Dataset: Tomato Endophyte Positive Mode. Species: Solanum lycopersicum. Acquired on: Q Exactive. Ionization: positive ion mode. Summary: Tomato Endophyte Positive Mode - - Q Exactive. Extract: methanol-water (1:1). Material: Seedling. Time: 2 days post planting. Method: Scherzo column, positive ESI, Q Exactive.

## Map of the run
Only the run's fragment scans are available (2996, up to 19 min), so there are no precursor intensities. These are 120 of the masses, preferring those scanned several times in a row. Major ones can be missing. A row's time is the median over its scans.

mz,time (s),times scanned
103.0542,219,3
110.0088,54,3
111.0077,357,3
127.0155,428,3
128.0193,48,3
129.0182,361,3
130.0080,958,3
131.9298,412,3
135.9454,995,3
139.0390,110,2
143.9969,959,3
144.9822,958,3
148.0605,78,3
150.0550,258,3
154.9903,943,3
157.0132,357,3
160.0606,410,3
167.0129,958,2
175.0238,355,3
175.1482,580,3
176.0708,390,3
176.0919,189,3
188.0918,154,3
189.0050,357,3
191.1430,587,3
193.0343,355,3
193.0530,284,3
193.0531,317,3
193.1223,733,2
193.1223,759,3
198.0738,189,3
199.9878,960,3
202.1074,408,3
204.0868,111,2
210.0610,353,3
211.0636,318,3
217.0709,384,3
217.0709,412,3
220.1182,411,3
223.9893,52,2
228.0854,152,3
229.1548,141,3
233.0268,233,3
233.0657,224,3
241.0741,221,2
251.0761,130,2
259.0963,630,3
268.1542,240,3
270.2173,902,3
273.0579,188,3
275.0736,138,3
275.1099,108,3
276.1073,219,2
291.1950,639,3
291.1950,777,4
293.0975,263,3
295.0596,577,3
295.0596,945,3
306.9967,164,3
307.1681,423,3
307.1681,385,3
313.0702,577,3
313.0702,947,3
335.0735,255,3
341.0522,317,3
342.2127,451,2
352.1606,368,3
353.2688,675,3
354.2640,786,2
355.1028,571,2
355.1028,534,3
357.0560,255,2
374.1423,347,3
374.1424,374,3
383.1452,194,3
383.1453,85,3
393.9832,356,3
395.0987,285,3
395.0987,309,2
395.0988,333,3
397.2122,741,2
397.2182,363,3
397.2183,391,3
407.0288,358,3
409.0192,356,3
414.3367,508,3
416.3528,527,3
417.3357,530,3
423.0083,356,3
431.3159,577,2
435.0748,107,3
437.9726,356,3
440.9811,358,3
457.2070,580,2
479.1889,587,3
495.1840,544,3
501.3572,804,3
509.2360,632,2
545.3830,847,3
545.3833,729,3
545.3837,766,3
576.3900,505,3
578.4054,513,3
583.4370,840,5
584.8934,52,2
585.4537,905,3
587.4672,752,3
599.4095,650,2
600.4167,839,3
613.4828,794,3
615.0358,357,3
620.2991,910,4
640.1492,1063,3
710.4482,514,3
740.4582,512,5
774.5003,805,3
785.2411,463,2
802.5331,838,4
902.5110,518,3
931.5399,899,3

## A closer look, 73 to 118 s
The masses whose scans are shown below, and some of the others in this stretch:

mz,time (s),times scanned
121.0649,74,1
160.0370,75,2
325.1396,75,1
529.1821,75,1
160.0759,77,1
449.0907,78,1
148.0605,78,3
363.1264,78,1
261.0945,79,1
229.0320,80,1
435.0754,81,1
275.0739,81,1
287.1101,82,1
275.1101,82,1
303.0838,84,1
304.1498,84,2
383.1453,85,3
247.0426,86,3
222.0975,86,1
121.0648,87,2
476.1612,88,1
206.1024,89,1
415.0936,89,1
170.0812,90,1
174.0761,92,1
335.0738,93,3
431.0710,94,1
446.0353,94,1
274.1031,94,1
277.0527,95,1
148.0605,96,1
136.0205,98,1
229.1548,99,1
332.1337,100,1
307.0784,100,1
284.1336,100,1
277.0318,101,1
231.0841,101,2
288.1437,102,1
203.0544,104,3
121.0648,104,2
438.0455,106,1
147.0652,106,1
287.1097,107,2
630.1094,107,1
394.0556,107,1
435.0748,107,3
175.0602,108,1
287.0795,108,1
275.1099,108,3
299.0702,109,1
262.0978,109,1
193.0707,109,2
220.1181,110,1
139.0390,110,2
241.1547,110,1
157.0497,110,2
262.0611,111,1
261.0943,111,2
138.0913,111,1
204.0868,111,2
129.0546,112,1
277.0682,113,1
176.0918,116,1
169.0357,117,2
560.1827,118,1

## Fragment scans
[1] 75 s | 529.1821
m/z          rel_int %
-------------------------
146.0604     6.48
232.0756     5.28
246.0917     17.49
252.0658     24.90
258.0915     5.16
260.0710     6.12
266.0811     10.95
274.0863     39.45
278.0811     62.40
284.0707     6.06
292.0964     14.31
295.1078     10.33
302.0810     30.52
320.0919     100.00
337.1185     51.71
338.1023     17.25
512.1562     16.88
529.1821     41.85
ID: Precursor loses NH3 to 512.1562. Ranked ion formulas (unconfirmed): C26H29N2O10+, score 0.84. If right, neutral C26H28N2O10, [M+H]+. Under C26H29N2O10+: assigned ions: 512.1562 C26H26NO10+, 338.1023 C19H16NO5+, 337.1185 C19H17N2O4+, 320.0919 C19H14NO4+, 302.0810 C19H12NO3+, 295.1078 C17H15N2O3+, 292.0964 C18H14NO3+, 284.0707 C19H10NO2+, 278.0811 C17H12NO3+, 274.0863 C18H12NO2+, 266.0811 C16H12NO3+, 260.0710 C17H10NO2+, 258.0915 C18H12NO+, 252.0658 C15H10NO3+, 246.0917 C17H12NO+, 232.0756 C16H10NO+, 146.0604 C9H8NO+.

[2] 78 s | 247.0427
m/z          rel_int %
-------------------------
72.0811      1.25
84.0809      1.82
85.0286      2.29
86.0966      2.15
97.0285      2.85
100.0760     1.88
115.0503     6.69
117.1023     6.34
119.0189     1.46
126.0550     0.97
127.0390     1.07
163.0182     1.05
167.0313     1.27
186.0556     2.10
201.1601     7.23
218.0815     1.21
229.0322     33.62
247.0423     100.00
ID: Ion C7H12NaO8+, likely [M+Na]+ of C7H12O8; structure open. A better scan would help confirm this. Confidence 0.92.
Candidates for C7H12O8 [M+Na]+, with the chance of each: 2,3,4,5,6-pentahydroxy-7-oxoheptanoic acid, O=CC(O)C(O)C(O)C(O)C(O)C(=O)O, p=5%; 2,3-dihydroxy-3-(3,4,5-trihydroxyoxolan-2-yl)propanoic acid, O=C(O)C(O)C(O)C1OC(O)C(O)C1O, p=5%; O=C(O)OCC1OC(O)C(O)C(O)C1O, p=5%; not listed, p=85%
Peak assignments: 85.0286: C4H5O2+; 97.0285: C5H5O2+; 229.0322: C7H10NaO7+ (loss of H2O); 247.0423: C7H12NaO8+ precursor

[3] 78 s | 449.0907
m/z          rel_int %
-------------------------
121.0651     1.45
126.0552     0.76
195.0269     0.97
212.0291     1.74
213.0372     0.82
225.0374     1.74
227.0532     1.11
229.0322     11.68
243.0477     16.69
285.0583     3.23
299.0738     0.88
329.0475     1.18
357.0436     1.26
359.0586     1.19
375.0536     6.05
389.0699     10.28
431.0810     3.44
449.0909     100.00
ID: Best ion formula, uncertain: C15H22NaO14+. Confidence 0.70.
Peak assignments: 121.0651: C8H9O+; 195.0269: C7H8NaO5+; 213.0372: C7H10NaO6+; 225.0374: C8H10NaO6+; 227.0532: C8H12NaO6+; 229.0322: C7H10NaO7+; 243.0477: C8H12NaO7+; 285.0583: C10H14NaO8+; 299.0738: C11H16NaO8+; 329.0475: C11H14NaO10+; 357.0436: C12H14NaO11+ (loss of C3H8O3); 359.0586: C12H16NaO11+ (loss of C3H6O3); 375.0536: C12H16NaO12+ (loss of C3H6O2); 389.0699: C13H18NaO12+ (loss of C2H4O2); 431.0810: C15H20NaO13+ (loss of H2O); 449.0909: C15H22NaO14+ precursor

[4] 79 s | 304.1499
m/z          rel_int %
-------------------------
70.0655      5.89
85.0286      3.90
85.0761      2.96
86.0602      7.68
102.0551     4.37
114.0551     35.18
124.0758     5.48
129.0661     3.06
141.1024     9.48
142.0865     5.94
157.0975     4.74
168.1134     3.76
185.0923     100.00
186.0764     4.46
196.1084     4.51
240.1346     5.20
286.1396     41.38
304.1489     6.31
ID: Likely Nicotianamine, NC(CCNC(CCN1CCC1C(=O)O)C(=O)O)C(=O)O (C12H21N3O6, [M+H]+). Confidence 0.75.
Candidates for C12H21N3O6 [M+H]+, with the chance of each: Nicotianamine, NC(CCNC(CCN1CCC1C(=O)O)C(=O)O)C(=O)O, p=75%; not listed, p=25%
Peak assignments: 70.0655: C4H8N+; 86.0602: C4H8NO+; 102.0551: C4H8NO2+; 114.0551: C5H8NO2+ (*CN1CCC1C(=O)O); 124.0758: C7H10NO+; 141.1024: C7H13N2O+; 142.0865: C7H12NO2+; 157.0975: C7H13N2O2+; 185.0923: C8H13N2O3+; 186.0764: C8H12NO4+ (*C(CCN1CCC1C(=O)O)C(=O)O); 196.1084: C9H14N3O2+; 240.1346: C11H18N3O3+ (loss of CH2O2 + H2O); 286.1396: C12H20N3O5+ (loss of H2O); 304.1489: C12H22N3O6+ precursor

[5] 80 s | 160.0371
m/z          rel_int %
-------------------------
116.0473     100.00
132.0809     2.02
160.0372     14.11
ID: Ion C7H7NNaO2+, likely [M+Na]+ of C7H7NO2; structure open. Confidence 0.97.
Candidates for C7H7NO2 [M+Na]+, with the chance of each: 2-Pyridylacetic acid, O=C(O)Cc1ccccn1, p=12%; 6-methylpyridine-2-carboxylic acid, Cc1cccc(C(=O)O)n1, p=6%; not listed, p=82%
Peak assignments: 116.0473: C6H7NNa+ (loss of CO2); 160.0372: C7H7NNaO2+ precursor

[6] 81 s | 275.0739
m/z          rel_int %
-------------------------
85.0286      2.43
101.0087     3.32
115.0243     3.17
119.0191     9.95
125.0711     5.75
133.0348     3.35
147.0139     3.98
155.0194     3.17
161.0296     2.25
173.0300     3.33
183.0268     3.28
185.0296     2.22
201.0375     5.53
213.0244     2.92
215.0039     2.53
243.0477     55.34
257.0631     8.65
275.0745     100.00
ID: Ion C9H16NaO8+, likely [M+Na]+ of C9H16O8; structure open. Confidence 0.94.
Peak assignments: 85.0286: C4H5O2+; 183.0268: C6H8NaO5+ (loss of C3H8O3); 185.0296: C4H9O8+ (loss of C5H7Na); 201.0375: C6H10NaO6+ (loss of C3H6O2); 243.0477: C8H12NaO7+ (loss of CH4O); 257.0631: C9H14NaO7+ (loss of H2O); 275.0745: C9H16NaO8+ precursor

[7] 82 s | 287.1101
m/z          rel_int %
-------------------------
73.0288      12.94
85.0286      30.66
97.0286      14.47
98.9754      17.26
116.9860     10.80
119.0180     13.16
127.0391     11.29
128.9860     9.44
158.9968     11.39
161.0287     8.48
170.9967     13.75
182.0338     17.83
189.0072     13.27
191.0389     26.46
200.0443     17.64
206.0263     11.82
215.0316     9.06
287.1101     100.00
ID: Low-mass fragments fit 97.0286 C5H5O2+, 85.0286 C4H5O2+, 73.0288 C3H5O2+.

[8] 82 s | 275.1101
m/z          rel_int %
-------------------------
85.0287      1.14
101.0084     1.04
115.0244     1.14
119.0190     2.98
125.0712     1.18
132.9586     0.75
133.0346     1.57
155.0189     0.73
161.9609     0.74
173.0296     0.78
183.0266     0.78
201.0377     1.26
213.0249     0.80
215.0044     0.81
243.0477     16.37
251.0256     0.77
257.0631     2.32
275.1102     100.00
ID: The ion is C10H20NaO7+. Another ion of the same compound would help confirm this.

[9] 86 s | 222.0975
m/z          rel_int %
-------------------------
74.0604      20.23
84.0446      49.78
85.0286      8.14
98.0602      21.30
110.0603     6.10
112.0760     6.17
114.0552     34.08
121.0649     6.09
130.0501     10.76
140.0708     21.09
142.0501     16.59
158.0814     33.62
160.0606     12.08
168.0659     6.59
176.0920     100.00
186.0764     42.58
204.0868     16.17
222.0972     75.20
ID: Level 3: related to the [M+H]+ ion of a known compound, O=C(O)CCCC(NCC(O)CO)C(=O)O, with -CH2 (-14.0157 Da). So [M+H]+ of C8H15NO6. Suggests one CH2 fewer (demethylated form or lower homolog). Treat the relationship as a lead only.
Peak assignments: 74.0604: C3H8NO+; 84.0446: C4H6NO+; 98.0602: C5H8NO+; 110.0603: C6H8NO+; 112.0760: C6H10NO+; 114.0552: C5H8NO2+; 130.0501: C5H8NO3+ (loss of C3H8O3); 140.0708: C7H10NO2+; 142.0501: C6H8NO3+; 158.0814: C7H12NO3+ (loss of CH2O2 + H2O); 160.0606: C6H10NO4+ (loss of C2H6O2); 168.0659: C8H10NO3+ (loss of 3 H2O); 176.0920: C7H14NO4+ (loss of CH2O2); 186.0764: C8H12NO4+ (loss of 2 H2O); 204.0868: C8H14NO5+ (loss of H2O); 222.0972: C8H16NO6+ precursor

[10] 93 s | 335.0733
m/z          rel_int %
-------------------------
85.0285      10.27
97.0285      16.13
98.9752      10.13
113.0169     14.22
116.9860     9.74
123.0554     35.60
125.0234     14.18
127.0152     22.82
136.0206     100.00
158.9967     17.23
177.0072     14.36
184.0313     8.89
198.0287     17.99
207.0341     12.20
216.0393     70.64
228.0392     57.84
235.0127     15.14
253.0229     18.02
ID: Low-mass fragments fit 125.0234 C6H5O3+, 123.0554 C6H7N2O+, 97.0285 C5H5O2+, 85.0285 C4H5O2+.

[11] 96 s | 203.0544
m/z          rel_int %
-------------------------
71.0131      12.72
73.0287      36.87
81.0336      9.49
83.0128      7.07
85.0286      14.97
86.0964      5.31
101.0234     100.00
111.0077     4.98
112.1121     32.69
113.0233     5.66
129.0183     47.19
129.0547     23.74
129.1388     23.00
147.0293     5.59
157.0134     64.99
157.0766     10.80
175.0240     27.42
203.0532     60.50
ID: Precursor loses C2H4 to 175.0240, C2H6O to 157.0134, C2H2O3 to 129.0547, C5H8O4 to 71.0131. Low-mass fragments fit 157.0134 C6H5O5+, 129.0547 C6H9O3+, 129.0183 C5H5O4+, 113.0233 C5H5O3+, 101.0234 C4H5O3+, 85.0286 C4H5O2+, 83.0128 C4H3O2+, 81.0336 C5H5O+, 73.0287 C3H5O2+, 71.0131 C3H3O2+.

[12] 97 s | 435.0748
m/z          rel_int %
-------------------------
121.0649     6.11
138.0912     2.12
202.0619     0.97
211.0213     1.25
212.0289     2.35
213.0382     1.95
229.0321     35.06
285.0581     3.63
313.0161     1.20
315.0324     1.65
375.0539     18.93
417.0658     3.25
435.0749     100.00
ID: Best ion formula, uncertain: C14H20NaO14+. Confidence 0.83.
Peak assignments: 121.0649: C8H9O+; 229.0321: C7H10NaO7+; 285.0581: C10H14NaO8+; 315.0324: C10H12NaO10+; 375.0539: C12H16NaO12+ (loss of C2H4O2); 417.0658: C14H18NaO13+ (loss of H2O); 435.0749: C14H20NaO14+ precursor

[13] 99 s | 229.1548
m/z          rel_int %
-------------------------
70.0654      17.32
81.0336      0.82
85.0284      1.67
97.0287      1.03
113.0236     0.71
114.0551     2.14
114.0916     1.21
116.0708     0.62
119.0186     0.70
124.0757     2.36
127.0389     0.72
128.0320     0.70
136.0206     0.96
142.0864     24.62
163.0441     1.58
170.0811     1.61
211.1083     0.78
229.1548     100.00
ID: [M]+ of C11H21N2O3; a weak lead is Tmap, CC(C(=O)N1CCCC1C(=O)[O-])[N+](C)(C)C or something close to it. Confidence 0.51.
Candidates for C11H20N2O3 [M]+, with the chance of each: Tmap, CC(C(=O)N1CCCC1C(=O)[O-])[N+](C)(C)C, p=39%; not listed, p=61%
Peak assignments: 70.0654: C4H8N+; 85.0284: C4H5O2+; 97.0287: C5H5O2+; 114.0551: C5H8NO2+; 114.0916: C6H12NO+; 124.0757: C7H10NO+; 142.0864: C7H12NO2+ (loss of C4H9NO); 170.0811: C8H12NO3+ (loss of C3H9N); 229.1548: C11H21N2O3+ precursor

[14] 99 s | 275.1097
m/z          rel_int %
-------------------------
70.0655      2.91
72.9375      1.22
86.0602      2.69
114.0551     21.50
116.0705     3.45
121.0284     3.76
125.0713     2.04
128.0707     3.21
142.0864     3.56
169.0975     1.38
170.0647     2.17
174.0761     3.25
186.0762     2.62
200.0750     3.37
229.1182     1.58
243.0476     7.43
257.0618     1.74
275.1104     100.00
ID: Low-mass fragments fit 142.0864 C7H12NO2+, 128.0707 C6H10NO2+, 116.0705 C5H10NO2+, 114.0551 C5H8NO2+, 86.0602 C4H8NO+, 70.0655 C4H8N+.

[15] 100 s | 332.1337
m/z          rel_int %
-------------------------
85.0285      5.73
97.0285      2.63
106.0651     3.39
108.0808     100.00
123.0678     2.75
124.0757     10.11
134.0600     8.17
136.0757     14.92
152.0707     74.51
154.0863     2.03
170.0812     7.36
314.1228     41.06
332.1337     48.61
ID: [M+H]+ of C14H21NO8; a weak lead is Pyridoxine + O-Hex, Cc1ncc(COC2OC(CO)C(O)C(O)C2O)c(CO)c1O or something close to it. Confidence 0.68.
Candidates for C14H21NO8 [M+H]+, with the chance of each: Pyridoxine + O-Hex, Cc1ncc(COC2OC(CO)C(O)C(O)C2O)c(CO)c1O, p=24%; Cc1ncc(COCC2OC(O)C(O)C(O)C2O)c(CO)c1O, p=6%; Cc1ncc(COC2(CO)OC(CO)C(O)C2O)c(CO)c1O, p=4%; not listed, p=66%
Peak assignments: 85.0285: C4H5O2+; 108.0808: C7H10N+; 124.0757: C7H10NO+; 134.0600: C8H8NO+; 136.0757: C8H10NO+; 152.0707: C8H10NO2+; 170.0812: C8H12NO3+; 314.1228: C14H20NO7+ (loss of H2O); 332.1337: C14H22NO8+ precursor

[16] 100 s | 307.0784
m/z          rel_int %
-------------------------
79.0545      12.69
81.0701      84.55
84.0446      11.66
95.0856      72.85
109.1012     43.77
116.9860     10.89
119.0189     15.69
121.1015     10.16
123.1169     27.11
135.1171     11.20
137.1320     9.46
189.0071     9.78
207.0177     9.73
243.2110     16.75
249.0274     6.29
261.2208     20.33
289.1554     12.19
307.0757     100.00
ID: Low-mass fragments fit 123.1169 C9H15+, 121.1015 C9H13+, 109.1012 C8H13+, 95.0856 C7H11+, 84.0446 C4H6NO+, 81.0701 C6H9+, 79.0545 C6H7+. Ranked ion formulas (unconfirmed): C11H19N2O4S2+, score 0.13.

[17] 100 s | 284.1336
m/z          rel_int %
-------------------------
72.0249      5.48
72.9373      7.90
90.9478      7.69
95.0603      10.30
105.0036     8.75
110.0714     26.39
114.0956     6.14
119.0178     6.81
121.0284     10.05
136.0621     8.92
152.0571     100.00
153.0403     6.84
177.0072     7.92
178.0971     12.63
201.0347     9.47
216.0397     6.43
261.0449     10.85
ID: Low-mass fragments fit 136.0621 C5H6N5+, 110.0714 C5H8N3+, 95.0603 C5H7N2+.

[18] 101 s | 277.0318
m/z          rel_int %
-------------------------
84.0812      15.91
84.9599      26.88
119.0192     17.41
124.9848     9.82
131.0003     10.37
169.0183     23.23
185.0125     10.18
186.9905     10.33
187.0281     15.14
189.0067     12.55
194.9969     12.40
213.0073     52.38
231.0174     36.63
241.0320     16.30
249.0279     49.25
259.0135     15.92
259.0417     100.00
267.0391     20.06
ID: Likely calcium adduct ion: CaC11H13N2O2S+. Confidence 0.60.

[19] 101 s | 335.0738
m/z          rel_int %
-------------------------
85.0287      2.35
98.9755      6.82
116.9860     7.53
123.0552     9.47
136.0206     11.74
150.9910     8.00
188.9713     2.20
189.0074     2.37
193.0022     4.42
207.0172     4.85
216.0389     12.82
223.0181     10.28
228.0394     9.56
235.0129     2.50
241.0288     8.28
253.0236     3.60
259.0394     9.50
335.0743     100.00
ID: Low-mass fragments fit 123.0552 C6H7N2O+, 85.0287 C4H5O2+.

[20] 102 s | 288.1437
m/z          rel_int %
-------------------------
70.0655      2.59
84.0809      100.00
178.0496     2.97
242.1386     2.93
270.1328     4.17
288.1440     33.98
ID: Formula only (level 4): C13H21NO6, [M+H]+.
Peak assignments: 84.0809: C5H10N+; 270.1328: C13H20NO5+ (loss of H2O); 288.1440: C13H22NO6+ precursor

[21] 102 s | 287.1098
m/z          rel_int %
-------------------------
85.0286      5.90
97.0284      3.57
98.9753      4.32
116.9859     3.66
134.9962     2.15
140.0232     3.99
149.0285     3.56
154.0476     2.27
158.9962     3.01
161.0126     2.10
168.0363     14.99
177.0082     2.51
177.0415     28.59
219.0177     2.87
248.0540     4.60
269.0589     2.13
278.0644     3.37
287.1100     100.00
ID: Low-mass fragments fit 97.0284 C5H5O2+, 85.0286 C4H5O2+.

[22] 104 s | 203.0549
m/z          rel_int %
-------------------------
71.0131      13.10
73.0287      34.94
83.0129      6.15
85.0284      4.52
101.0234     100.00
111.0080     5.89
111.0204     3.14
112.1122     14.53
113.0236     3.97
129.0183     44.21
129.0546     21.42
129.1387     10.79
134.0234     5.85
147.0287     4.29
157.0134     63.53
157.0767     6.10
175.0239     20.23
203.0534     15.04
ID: Best ion formula, uncertain: C8H11O6+. This spectrum alone may not be enough to confirm it. Confidence 0.61.
Peak assignments: 71.0131: C3H3O2+; 73.0287: C3H5O2+; 83.0129: C4H3O2+; 85.0284: C4H5O2+; 101.0234: C4H5O3+; 111.0080: C5H3O3+ (loss of C3H8O3); 129.0183: C5H5O4+ (loss of C3H6O2); 129.0546: C6H9O3+ (loss of C2H2O3); 147.0287: C5H7O5+ (loss of C3H4O); 157.0134: C6H5O5+ (loss of C2H6O); 175.0239: C6H7O6+ (loss of C2H4); 203.0534: C8H11O6+ precursor

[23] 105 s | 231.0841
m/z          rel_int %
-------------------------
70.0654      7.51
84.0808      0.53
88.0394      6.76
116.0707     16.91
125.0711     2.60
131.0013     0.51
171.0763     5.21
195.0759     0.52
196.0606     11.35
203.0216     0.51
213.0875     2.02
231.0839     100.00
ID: Low-mass fragments fit 171.0763 C7H11N2O3+, 125.0711 C6H9N2O+, 88.0394 C3H6NO2+, 70.0654 C4H8N+.

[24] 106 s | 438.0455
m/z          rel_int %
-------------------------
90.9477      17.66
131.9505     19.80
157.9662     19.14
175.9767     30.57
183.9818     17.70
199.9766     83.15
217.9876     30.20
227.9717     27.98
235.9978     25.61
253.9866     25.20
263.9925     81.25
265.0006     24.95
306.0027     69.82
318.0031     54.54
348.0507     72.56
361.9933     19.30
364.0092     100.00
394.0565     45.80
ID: Likely iron adduct ion: FeC14H22O12+. Confidence 0.84.

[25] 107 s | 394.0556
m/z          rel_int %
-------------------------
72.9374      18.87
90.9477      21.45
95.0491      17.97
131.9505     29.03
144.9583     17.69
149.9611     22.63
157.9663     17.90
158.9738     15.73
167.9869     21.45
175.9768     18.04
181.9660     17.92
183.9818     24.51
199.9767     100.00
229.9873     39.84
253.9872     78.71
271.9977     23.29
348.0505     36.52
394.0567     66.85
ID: Reads as inorganic or metal-containing ion. Confidence 0.80.

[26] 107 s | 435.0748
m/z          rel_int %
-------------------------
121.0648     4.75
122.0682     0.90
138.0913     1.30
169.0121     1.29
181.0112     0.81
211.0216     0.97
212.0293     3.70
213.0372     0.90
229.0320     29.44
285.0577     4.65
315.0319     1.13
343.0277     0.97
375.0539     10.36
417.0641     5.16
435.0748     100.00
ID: Best ion formula, uncertain: C14H20NaO14+. Confidence 0.83.
Peak assignments: 121.0648: C8H9O+; 229.0320: C7H10NaO7+; 285.0577: C10H14NaO8+; 375.0539: C12H16NaO12+ (loss of C2H4O2); 417.0641: C14H18NaO13+ (loss of H2O); 435.0748: C14H20NaO14+ precursor

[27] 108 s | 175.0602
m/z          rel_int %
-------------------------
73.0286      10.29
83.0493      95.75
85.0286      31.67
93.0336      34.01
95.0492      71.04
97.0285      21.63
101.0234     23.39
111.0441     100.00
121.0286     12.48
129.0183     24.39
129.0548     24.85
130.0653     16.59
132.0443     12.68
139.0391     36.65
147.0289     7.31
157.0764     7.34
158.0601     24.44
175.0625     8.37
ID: The ion is C7H11O5+. Confidence 1.00.
Peak assignments: 73.0286: C3H5O2+; 83.0493: C5H7O+ (loss of C2H4O4); 85.0286: C4H5O2+ (loss of C3H6O3); 93.0336: C6H5O+; 95.0492: C6H7O+ (loss of CH4O4); 97.0285: C5H5O2+ (loss of C2H6O3); 101.0234: C4H5O3+ (loss of C3H6O2); 111.0441: C6H7O2+ (loss of CH2O2 + H2O); 121.0286: C7H5O2+ (loss of 3 H2O); 129.0183: C5H5O4+ (loss of C2H6O); 129.0548: C6H9O3+ (loss of CH2O2); 139.0391: C7H7O3+ (loss of 2 H2O); 147.0289: C5H7O5+ (loss of C2H4)

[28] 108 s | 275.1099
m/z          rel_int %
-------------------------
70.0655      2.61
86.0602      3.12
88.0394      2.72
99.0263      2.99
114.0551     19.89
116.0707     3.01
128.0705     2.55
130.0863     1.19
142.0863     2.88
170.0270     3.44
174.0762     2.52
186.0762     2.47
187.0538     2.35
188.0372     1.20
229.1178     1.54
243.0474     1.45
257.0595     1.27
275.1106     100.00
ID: Low-mass fragments fit 142.0863 C7H12NO2+, 130.0863 C6H12NO2+, 128.0705 C6H10NO2+, 116.0707 C5H10NO2+, 114.0551 C5H8NO2+, 88.0394 C3H6NO2+, 86.0602 C4H8NO+, 70.0655 C4H8N+.

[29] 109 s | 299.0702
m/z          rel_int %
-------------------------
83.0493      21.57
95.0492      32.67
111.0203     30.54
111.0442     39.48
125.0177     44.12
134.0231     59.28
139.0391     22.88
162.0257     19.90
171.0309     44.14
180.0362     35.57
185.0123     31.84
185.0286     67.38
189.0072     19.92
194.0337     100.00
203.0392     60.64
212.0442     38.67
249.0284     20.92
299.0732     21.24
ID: Low-mass fragments fit 139.0391 C7H7O3+, 111.0442 C6H7O2+, 95.0492 C6H7O+, 83.0493 C5H7O+.

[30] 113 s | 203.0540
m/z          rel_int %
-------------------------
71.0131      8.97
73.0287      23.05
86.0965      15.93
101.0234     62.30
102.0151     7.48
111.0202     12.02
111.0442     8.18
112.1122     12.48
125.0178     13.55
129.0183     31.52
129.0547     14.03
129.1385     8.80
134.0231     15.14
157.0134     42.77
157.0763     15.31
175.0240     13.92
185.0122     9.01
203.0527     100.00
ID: Precursor loses C2H4 to 175.0240, C2H2O3 to 129.0547. Low-mass fragments fit 157.0134 C6H5O5+, 129.0547 C6H9O3+, 129.0183 C5H5O4+, 111.0442 C6H7O2+, 101.0234 C4H5O3+, 73.0287 C3H5O2+, 71.0131 C3H3O2+.

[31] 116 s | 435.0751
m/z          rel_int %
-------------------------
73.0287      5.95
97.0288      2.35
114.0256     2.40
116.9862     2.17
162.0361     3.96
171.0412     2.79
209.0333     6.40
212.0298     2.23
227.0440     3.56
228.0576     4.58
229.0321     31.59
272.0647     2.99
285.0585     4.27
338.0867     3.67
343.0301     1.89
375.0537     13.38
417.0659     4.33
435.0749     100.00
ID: Best ion formula, uncertain: C14H20NaO14+. A better scan would help confirm this. Confidence 0.77.
Peak assignments: 73.0287: C3H5O2+; 97.0288: C5H5O2+; 171.0412: C9H8NaO2+; 229.0321: C7H10NaO7+; 285.0585: C10H14NaO8+; 343.0301: C13H11O11+; 375.0537: C12H16NaO12+ (loss of C2H4O2); 417.0659: C14H18NaO13+ (loss of H2O); 435.0749: C14H20NaO14+ precursor

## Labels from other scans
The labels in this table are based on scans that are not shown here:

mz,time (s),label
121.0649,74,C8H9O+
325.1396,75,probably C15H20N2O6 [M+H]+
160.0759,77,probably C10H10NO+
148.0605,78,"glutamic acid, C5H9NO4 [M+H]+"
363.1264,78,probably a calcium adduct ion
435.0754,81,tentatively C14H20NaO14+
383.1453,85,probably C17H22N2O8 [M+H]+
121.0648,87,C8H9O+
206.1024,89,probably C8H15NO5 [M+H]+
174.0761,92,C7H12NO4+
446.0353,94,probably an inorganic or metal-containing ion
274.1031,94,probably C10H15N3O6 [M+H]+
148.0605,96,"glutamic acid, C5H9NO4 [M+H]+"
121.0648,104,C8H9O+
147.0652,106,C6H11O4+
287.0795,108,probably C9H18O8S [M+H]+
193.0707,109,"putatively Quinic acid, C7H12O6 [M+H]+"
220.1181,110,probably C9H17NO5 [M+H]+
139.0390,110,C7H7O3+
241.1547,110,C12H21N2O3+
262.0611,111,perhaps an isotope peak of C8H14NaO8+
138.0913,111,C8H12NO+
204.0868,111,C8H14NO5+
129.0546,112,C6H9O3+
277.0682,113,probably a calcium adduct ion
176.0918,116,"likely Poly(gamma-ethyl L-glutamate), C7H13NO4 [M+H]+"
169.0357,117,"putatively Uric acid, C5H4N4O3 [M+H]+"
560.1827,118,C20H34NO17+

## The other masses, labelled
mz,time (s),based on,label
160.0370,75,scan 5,probably C7H7NO2 [M+Na]+
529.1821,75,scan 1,unassigned
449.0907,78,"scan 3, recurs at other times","tentatively C15H22NaO14+ (perhaps background, or a peak's tail)"
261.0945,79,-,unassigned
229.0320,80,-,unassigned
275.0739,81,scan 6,probably C9H16O8 [M+Na]+
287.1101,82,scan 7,unassigned
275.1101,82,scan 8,probably C10H20NaO7+
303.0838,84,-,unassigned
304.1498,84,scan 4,"likely Nicotianamine, C12H21N3O6 [M+H]+"
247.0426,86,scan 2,probably C7H12O8 [M+Na]+
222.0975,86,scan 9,probably C8H15NO6 [M+H]+
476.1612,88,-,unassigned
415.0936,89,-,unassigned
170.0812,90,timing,probably [M+H-2H2O]+ of the molecule that gives 206.1024 (C8H15NO5)
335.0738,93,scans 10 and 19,unassigned
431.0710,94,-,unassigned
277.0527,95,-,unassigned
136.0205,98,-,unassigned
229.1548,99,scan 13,"tentatively Tmap or an isomer, C11H21N2O3 [M]+"
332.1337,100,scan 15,"tentatively Pyridoxine + O-Hex or an isomer, C14H21NO8 [M+H]+"
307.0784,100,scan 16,unassigned
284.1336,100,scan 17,unassigned
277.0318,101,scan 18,probably a calcium adduct ion
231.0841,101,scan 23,unassigned
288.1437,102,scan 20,probably C13H21NO6 [M+H]+
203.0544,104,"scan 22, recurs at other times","tentatively C8H11O6+ (perhaps background, or a peak's tail)"
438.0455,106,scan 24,probably an iron adduct ion
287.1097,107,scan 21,unassigned
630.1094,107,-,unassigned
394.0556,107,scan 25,probably an inorganic or metal-containing ion
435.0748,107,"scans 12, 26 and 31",tentatively C14H20NaO14+
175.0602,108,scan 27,C7H11O5+
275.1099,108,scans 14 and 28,unassigned
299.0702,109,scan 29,unassigned
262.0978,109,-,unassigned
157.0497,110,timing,probably [M+H-2H2O]+ of the molecule that gives 193.0707 (putatively Quinic acid)
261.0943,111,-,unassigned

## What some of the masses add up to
- At 89 s, 2 masses probably come from one molecule, C8H15NO5: 206.1024 [M+H]+ and 170.0812 [M+H-2H2O]+.
- At 109 s, 2 masses probably come from one molecule, putatively Quinic acid (C7H12O6): 193.0707 [M+H]+ and 157.0497 [M+H-2H2O]+.